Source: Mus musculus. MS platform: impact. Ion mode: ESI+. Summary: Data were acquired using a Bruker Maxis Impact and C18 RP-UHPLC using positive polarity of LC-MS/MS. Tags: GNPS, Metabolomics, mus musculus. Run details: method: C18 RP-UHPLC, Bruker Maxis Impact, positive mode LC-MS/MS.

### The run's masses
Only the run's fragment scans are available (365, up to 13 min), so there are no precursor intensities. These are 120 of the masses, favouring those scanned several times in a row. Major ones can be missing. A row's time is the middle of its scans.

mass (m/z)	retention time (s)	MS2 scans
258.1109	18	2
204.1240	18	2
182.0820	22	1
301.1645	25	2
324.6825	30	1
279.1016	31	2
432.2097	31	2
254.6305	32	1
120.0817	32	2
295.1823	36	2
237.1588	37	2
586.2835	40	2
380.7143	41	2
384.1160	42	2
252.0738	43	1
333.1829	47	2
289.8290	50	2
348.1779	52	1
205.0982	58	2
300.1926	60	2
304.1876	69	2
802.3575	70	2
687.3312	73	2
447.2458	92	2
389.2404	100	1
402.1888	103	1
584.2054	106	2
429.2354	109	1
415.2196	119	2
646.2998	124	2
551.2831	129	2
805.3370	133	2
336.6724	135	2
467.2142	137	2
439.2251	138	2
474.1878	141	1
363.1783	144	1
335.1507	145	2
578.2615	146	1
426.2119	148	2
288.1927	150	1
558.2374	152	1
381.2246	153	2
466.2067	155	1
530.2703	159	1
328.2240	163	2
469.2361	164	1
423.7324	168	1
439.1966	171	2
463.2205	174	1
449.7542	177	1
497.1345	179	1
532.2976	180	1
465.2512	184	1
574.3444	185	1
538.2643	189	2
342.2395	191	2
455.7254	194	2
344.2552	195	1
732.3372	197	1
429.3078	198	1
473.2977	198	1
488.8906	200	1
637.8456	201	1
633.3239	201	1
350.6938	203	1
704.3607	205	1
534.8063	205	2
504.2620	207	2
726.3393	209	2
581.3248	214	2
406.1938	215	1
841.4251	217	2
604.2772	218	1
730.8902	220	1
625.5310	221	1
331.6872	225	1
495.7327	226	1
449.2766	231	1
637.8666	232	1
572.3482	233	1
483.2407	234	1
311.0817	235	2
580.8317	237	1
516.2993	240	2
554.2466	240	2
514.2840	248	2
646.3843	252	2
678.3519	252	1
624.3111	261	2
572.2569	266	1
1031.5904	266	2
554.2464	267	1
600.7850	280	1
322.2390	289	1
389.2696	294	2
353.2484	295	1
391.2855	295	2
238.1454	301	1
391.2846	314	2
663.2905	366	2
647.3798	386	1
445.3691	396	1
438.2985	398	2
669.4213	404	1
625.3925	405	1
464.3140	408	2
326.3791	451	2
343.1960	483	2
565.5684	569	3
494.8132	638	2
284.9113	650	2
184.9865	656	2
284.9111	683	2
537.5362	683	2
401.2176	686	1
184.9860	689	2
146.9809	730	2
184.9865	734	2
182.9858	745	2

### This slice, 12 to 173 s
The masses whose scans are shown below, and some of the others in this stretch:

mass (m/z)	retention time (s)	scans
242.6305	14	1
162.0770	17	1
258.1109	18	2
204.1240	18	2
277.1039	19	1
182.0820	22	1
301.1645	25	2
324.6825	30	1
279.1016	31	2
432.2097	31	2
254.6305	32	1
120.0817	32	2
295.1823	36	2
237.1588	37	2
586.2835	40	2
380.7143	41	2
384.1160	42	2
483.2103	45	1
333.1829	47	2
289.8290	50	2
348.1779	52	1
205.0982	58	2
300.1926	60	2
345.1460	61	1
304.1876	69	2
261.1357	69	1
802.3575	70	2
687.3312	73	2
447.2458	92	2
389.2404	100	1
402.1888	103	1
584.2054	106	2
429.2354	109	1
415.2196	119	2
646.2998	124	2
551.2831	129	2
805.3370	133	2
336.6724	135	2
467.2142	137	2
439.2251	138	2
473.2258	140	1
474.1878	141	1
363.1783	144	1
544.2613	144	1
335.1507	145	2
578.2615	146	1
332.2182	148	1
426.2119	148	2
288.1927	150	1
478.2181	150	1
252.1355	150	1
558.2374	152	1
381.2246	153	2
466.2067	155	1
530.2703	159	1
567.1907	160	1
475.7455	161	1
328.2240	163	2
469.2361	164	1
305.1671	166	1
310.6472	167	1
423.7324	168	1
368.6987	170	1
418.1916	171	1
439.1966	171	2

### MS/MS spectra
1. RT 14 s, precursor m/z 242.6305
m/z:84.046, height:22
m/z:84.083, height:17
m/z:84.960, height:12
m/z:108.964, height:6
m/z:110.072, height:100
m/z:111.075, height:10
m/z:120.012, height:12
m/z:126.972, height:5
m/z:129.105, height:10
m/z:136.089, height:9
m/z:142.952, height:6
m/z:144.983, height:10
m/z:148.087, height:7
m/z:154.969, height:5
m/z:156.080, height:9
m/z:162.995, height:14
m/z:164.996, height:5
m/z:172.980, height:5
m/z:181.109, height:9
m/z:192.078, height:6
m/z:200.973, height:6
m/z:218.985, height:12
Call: Unassigned.

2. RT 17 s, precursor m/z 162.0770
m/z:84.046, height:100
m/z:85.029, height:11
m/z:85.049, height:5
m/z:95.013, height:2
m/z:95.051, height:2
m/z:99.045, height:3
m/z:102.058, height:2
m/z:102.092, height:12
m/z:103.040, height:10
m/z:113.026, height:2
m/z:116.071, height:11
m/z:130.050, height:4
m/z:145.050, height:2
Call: Tentatively Glutamic acid gamma methyl ester, COC(=O)CCC(N)C(=O)O (C6H11NO4, [M+H]+). Some main peaks are unassigned, so the spectrum may be mixed.

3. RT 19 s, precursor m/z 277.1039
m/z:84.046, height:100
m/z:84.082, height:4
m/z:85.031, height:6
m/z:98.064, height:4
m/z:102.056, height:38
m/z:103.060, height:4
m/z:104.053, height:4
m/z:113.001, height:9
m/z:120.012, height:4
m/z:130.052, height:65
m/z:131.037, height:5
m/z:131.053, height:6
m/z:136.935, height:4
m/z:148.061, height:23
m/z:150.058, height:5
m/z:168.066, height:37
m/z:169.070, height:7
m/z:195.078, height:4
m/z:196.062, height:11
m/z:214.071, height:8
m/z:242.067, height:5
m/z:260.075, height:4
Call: Likely .gamma.-Glutamyl-L-glutamic Acid, NC(CCC(=O)NC(CCC(=O)O)C(=O)O)C(=O)O (C10H16N2O7, [M+H]+). (p = 0.81). Class: Carboxylic acids and derivatives.
Peak assignments: 84.046 C4H6NO+; 84.082 C5H10N+; 102.056 C4H8NO2+; 130.052 C5H8NO3+; 148.061 C5H10NO4+; 168.066 C8H10NO3+; 196.062 C9H10NO4+; 214.071 C9H12NO5+ (loss of CH5NO2); 242.067 C10H12NO6+ (loss of H2O + NH3)
Possible structures for C10H16N2O7 [M+H]+ (probability): .gamma.-Glutamyl-L-glutamic Acid, NC(CCC(=O)NC(CCC(=O)O)C(=O)O)C(=O)O: 81%; Glu-glu, NC(CCC(=O)O)C(=O)NC(CCC(=O)O)C(=O)O: 5%; not listed: 14%

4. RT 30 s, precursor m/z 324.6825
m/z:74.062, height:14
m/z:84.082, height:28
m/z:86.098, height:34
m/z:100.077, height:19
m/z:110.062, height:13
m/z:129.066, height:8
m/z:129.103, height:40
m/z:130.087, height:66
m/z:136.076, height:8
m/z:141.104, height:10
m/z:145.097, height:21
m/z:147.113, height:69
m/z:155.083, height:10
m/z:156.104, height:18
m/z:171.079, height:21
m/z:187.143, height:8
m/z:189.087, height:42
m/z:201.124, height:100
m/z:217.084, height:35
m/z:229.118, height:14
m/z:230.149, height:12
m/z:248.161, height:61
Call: By mass alone: 86.098 C5H12N+, 84.082 C5H10N+.

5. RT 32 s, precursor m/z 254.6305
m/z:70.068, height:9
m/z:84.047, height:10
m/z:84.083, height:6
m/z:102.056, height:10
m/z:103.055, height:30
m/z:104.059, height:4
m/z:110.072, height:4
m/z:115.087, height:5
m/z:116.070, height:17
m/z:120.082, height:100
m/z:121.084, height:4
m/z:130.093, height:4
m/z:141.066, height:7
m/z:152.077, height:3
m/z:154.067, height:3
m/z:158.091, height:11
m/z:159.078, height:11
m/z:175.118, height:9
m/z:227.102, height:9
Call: No annotation.

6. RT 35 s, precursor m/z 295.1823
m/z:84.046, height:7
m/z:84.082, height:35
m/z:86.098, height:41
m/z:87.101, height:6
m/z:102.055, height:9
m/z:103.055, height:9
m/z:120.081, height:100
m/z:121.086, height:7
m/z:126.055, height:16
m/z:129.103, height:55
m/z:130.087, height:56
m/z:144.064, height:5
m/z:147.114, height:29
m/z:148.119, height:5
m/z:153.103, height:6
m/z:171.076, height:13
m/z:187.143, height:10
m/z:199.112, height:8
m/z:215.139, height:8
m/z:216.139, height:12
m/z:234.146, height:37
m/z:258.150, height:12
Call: By mass alone: 130.087 C6H12NO2+, 103.055 C8H7+, 84.082 C5H10N+, 84.046 C4H6NO+.

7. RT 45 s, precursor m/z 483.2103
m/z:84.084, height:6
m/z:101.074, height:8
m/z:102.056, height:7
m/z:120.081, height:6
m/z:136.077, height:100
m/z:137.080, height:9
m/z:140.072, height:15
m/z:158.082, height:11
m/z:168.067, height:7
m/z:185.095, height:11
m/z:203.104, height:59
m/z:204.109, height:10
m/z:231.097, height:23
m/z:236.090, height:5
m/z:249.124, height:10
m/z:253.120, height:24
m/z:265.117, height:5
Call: By mass alone: 168.067 C8H10NO3+, 140.072 C7H10NO2+, 102.056 C4H8NO2+.

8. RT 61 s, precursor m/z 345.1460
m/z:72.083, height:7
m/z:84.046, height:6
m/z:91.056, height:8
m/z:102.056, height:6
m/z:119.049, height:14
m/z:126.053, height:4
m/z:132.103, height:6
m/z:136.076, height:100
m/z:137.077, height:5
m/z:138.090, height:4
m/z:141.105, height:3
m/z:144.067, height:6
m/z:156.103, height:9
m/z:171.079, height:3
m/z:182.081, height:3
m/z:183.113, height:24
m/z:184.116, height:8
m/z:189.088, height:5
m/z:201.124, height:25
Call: Tentatively Tyr-Tyr, NC(Cc1ccc(O)cc1)C(=O)NC(Cc1ccc(O)cc1)C(=O)O or a related isomer (C18H20N2O5, [M+H]+). (p = 0.63). Class: Carboxylic acids and derivatives.
Peak assignments: 84.046 C4H6NO+; 91.056 C7H7+; 102.056 C4H8NO2+; 119.049 C8H7O+; 132.103 C6H14NO2+; 136.076 C8H10NO+; 144.067 C6H10NO3+; 156.103 C8H14NO2+; 183.113 C9H15N2O2+; 189.088 C7H13N2O4+

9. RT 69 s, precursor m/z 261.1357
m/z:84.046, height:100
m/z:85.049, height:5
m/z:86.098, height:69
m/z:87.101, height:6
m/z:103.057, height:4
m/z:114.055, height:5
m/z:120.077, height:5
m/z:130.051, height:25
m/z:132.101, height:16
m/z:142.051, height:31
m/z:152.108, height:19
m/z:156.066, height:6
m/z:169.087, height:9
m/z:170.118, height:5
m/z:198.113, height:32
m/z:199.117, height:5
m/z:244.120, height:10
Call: By mass alone: 152.108 C9H14NO+.

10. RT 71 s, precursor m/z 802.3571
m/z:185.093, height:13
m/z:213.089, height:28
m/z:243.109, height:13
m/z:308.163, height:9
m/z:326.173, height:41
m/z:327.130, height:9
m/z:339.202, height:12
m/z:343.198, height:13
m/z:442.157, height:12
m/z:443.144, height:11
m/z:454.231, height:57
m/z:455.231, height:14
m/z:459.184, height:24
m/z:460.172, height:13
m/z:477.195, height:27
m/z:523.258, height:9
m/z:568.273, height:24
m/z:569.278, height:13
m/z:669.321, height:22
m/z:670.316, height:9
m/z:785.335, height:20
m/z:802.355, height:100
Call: Mass differences fit NH3 to 785.335, C5H8O4 to 670.316.

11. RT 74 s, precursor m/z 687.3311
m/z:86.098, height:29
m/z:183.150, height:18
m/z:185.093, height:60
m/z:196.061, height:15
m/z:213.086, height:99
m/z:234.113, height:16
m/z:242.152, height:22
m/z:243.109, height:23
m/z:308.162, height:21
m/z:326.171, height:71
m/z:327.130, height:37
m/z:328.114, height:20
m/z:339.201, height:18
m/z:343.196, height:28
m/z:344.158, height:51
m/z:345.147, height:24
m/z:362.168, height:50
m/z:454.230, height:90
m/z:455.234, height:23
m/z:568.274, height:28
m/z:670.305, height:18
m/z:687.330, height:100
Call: C28H47N8O12+; most likely C28H46N8O12 as [M+H]+. No structure assigned. (p = 0.88).
Peak assignments: 183.150 C10H19N2O+; 185.093 C8H13N2O3+; 196.061 C9H10NO4+; 242.152 C11H20N3O3+; 339.201 C11H27N6O6+; 568.274 C24H38N7O9+; 670.305 C28H44N7O12+ (loss of NH3); 687.330 C28H47N8O12+ precursor

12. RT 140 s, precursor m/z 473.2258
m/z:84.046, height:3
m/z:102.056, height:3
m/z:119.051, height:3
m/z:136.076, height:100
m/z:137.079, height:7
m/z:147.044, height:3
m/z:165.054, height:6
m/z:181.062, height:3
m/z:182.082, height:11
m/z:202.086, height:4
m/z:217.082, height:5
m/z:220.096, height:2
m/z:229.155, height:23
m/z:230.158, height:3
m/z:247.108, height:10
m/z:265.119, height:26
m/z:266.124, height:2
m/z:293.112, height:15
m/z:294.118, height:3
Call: C20H33N4O9+; most likely C20H32N4O9 as [M+H]+. No structure assigned. (p = 0.72).
Peak assignments: 136.076 C8H10NO+; 182.082 C9H12NO3+; 217.082 C8H13N2O5+; 229.155 C11H21N2O3+; 247.108 C13H15N2O3+; 265.119 C13H17N2O4+

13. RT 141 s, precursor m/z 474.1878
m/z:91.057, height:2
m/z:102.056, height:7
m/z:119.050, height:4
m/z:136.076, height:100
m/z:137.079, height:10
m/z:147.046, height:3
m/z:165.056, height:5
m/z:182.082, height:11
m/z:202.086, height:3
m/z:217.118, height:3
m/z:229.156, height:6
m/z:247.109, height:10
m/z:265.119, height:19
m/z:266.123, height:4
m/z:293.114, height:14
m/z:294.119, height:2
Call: Tentatively Tyr-Glu-Tyr, NC(Cc1ccc(O)cc1)C(=O)NC(CCC(=O)O)C(=O)NC(Cc1ccc(O)cc1)C(=O)O or a related isomer (C23H27N3O8, [M+H]+). (p = 0.67).
Peak assignments: 102.056 C4H8NO2+; 136.076 C8H10NO+; 165.056 C9H9O3+; 182.082 C9H12NO3+; 229.156 C11H21N2O3+; 247.109 C13H15N2O3+; 265.119 C13H17N2O4+; 293.114 C14H17N2O5+

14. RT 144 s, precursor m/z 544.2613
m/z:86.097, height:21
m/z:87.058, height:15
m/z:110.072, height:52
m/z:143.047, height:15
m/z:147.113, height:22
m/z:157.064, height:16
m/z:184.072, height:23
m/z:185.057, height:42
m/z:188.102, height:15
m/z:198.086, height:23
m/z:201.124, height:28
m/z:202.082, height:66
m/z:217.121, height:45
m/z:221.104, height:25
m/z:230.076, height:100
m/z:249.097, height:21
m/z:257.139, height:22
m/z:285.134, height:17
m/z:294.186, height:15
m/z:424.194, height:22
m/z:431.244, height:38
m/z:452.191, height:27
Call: By mass alone: 147.113 C6H15N2O2+, 86.097 C5H12N+.

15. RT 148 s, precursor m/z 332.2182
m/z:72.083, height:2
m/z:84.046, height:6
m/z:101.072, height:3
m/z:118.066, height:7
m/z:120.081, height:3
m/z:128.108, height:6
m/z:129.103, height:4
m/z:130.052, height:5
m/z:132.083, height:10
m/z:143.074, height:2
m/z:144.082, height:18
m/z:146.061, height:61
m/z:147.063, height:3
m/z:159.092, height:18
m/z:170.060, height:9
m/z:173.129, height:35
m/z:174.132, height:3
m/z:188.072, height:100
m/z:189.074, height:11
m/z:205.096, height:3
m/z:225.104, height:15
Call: Best ion formula, uncertain: C15H30N3O5+. (p = 0.69).
Peak assignments: 118.066 C8H8N+; 128.108 C7H14NO+; 132.083 C9H10N+; 144.082 C10H10N+; 146.061 C9H8NO+; 159.092 C10H11N2+; 170.060 C11H8NO+; 173.129 C8H17N2O2+

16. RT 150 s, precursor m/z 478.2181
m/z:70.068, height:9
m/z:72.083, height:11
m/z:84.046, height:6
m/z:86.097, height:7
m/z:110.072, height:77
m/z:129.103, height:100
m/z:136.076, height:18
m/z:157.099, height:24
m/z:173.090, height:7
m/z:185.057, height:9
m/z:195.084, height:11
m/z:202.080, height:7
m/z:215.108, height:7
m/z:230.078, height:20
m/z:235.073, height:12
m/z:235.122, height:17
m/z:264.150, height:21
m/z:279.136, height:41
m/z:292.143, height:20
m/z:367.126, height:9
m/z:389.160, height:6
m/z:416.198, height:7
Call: By mass alone: 129.103 C6H13N2O+, 86.097 C5H12N+, 84.046 C4H6NO+.

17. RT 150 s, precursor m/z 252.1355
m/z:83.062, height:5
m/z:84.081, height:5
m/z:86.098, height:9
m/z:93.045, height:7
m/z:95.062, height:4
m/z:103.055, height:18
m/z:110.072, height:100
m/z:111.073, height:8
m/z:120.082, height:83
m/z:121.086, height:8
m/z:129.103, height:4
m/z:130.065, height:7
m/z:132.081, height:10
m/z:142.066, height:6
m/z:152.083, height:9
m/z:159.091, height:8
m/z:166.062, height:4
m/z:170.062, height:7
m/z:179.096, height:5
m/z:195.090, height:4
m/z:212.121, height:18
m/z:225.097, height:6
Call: Ranked ion formulas (unconfirmed): C12H18N3O3+ 0.19. By mass alone: 142.066 C10H8N+, 132.081 C9H10N+, 130.065 C9H8N+, 103.055 C8H7+, 93.045 C5H5N2+, 84.081 C5H10N+, 83.062 C4H7N2+.

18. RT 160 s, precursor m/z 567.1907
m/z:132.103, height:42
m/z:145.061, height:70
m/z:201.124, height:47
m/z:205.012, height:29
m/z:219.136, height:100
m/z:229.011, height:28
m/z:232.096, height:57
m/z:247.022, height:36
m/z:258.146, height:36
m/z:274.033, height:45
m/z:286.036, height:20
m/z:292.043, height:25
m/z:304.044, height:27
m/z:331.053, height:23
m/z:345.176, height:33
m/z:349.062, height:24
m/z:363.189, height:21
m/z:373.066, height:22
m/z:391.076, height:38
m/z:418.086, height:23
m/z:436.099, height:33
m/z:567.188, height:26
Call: Ranked ion formulas (unconfirmed): C19H31N6O14+ 0.29. By mass alone: 145.061 C5H9N2O3+, 132.103 C6H14NO2+.

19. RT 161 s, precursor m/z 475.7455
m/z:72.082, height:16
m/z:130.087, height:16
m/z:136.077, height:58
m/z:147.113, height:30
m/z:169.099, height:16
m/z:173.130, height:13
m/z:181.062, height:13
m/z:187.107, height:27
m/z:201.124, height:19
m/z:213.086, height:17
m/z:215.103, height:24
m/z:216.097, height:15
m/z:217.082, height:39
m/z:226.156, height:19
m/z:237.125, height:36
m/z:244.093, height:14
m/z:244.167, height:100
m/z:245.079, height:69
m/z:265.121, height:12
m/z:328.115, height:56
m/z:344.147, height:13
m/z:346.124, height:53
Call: By mass alone: 147.113 C6H15N2O2+.

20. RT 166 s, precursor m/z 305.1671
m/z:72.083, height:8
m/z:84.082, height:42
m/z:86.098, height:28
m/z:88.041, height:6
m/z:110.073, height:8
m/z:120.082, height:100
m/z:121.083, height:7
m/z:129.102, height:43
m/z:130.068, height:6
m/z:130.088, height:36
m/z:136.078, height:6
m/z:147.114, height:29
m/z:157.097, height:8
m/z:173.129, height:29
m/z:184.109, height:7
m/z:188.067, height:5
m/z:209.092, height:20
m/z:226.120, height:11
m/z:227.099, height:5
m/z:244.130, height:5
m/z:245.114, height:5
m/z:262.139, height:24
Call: By mass alone: 130.088 C6H12NO2+, 84.082 C5H10N+.

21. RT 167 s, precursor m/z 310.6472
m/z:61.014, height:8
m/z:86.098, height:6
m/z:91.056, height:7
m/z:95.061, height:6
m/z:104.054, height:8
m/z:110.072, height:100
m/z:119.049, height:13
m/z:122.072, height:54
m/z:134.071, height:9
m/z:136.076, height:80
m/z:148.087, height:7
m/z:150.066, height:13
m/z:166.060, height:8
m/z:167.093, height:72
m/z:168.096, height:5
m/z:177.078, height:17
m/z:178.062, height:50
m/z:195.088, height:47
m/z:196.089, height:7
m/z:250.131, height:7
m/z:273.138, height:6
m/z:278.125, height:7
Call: By mass alone: 95.061 C5H7N2+, 91.056 C7H7+, 86.098 C5H12N+.

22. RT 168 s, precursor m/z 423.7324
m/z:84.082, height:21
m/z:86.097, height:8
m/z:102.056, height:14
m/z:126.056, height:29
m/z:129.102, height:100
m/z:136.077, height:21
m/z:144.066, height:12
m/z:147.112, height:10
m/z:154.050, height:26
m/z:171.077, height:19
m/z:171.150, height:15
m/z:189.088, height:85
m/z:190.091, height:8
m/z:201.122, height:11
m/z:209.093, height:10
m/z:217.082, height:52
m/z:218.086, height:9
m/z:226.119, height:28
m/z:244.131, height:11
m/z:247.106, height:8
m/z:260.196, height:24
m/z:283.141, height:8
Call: By mass alone: 171.077 C7H11N2O3+, 144.066 C6H10NO3+, 136.077 C8H10NO+, 126.056 C6H8NO2+, 102.056 C4H8NO2+, 86.097 C5H12N+, 84.082 C5H10N+.

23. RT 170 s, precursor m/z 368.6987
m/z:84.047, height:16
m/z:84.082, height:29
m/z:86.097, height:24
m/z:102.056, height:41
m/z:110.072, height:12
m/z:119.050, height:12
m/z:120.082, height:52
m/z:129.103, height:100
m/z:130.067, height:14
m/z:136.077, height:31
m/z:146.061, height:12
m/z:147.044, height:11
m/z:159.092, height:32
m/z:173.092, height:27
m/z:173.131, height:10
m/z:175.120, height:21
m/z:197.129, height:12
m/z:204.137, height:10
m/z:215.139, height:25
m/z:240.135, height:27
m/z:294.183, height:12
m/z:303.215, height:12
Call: By mass alone: 159.092 C10H11N2+, 136.077 C8H10NO+, 102.056 C4H8NO2+, 86.097 C5H12N+, 84.082 C5H10N+.

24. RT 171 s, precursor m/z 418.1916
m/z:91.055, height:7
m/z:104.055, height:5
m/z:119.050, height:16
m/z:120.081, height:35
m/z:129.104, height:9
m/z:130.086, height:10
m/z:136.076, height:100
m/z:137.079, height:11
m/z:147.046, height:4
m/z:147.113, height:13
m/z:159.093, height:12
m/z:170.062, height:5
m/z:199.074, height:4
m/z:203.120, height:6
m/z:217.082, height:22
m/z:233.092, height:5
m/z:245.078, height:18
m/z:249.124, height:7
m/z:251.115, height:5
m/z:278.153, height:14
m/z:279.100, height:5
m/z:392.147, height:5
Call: By mass alone: 147.113 C6H15N2O2+, 129.104 C6H13N2O+, 91.055 C7H7+.

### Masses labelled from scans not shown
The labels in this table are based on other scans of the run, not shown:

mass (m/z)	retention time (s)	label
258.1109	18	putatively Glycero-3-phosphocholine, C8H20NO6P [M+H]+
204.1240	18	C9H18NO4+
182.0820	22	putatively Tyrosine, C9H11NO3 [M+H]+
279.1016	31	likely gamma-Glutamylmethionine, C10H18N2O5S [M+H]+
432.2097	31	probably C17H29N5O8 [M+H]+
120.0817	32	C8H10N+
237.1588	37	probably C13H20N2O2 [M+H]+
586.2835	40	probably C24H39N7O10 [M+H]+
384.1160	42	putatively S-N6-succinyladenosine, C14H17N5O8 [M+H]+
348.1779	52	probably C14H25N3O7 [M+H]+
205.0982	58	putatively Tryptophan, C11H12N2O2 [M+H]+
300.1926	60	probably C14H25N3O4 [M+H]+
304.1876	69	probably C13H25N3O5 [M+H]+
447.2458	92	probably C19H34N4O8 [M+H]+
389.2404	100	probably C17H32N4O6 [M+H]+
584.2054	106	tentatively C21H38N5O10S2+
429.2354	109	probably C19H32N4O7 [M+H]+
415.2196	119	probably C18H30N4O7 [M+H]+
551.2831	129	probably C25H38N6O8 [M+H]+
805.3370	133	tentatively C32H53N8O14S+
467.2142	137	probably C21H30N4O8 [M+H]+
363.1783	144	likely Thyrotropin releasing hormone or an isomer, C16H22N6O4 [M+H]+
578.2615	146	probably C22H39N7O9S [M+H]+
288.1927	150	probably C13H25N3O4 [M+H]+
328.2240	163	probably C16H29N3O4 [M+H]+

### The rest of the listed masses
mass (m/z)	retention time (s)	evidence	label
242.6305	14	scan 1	unlabelled
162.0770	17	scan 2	tentatively Glutamic acid gamma methyl ester, C6H11NO4 [M+H]+ (the spectrum may be mixed)
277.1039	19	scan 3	likely .gamma.-Glutamyl-L-glutamic Acid, C10H16N2O7 [M+H]+
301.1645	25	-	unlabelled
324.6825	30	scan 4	unlabelled
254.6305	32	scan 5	unlabelled
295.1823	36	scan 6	unlabelled
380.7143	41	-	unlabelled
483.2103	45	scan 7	unlabelled
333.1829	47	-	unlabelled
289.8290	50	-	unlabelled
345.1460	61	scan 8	tentatively Tyr-Tyr or an isomer, C18H20N2O5 [M+H]+
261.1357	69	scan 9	unlabelled
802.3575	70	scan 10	unlabelled
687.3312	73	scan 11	probably C28H46N8O12 [M+H]+
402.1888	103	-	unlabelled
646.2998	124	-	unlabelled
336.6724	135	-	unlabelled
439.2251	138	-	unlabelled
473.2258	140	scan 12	probably C20H32N4O9 [M+H]+
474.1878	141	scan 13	tentatively Tyr-Glu-Tyr or an isomer, C23H27N3O8 [M+H]+
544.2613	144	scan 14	unlabelled
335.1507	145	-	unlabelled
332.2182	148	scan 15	tentatively C15H30N3O5+
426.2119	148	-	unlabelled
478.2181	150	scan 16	unlabelled
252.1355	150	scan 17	unlabelled
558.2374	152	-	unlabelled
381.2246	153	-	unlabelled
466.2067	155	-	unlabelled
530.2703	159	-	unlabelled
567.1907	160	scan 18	unlabelled
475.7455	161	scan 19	unlabelled
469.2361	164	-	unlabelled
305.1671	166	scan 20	unlabelled
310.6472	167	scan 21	unlabelled
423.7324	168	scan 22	unlabelled
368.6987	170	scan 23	unlabelled
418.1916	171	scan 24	unlabelled
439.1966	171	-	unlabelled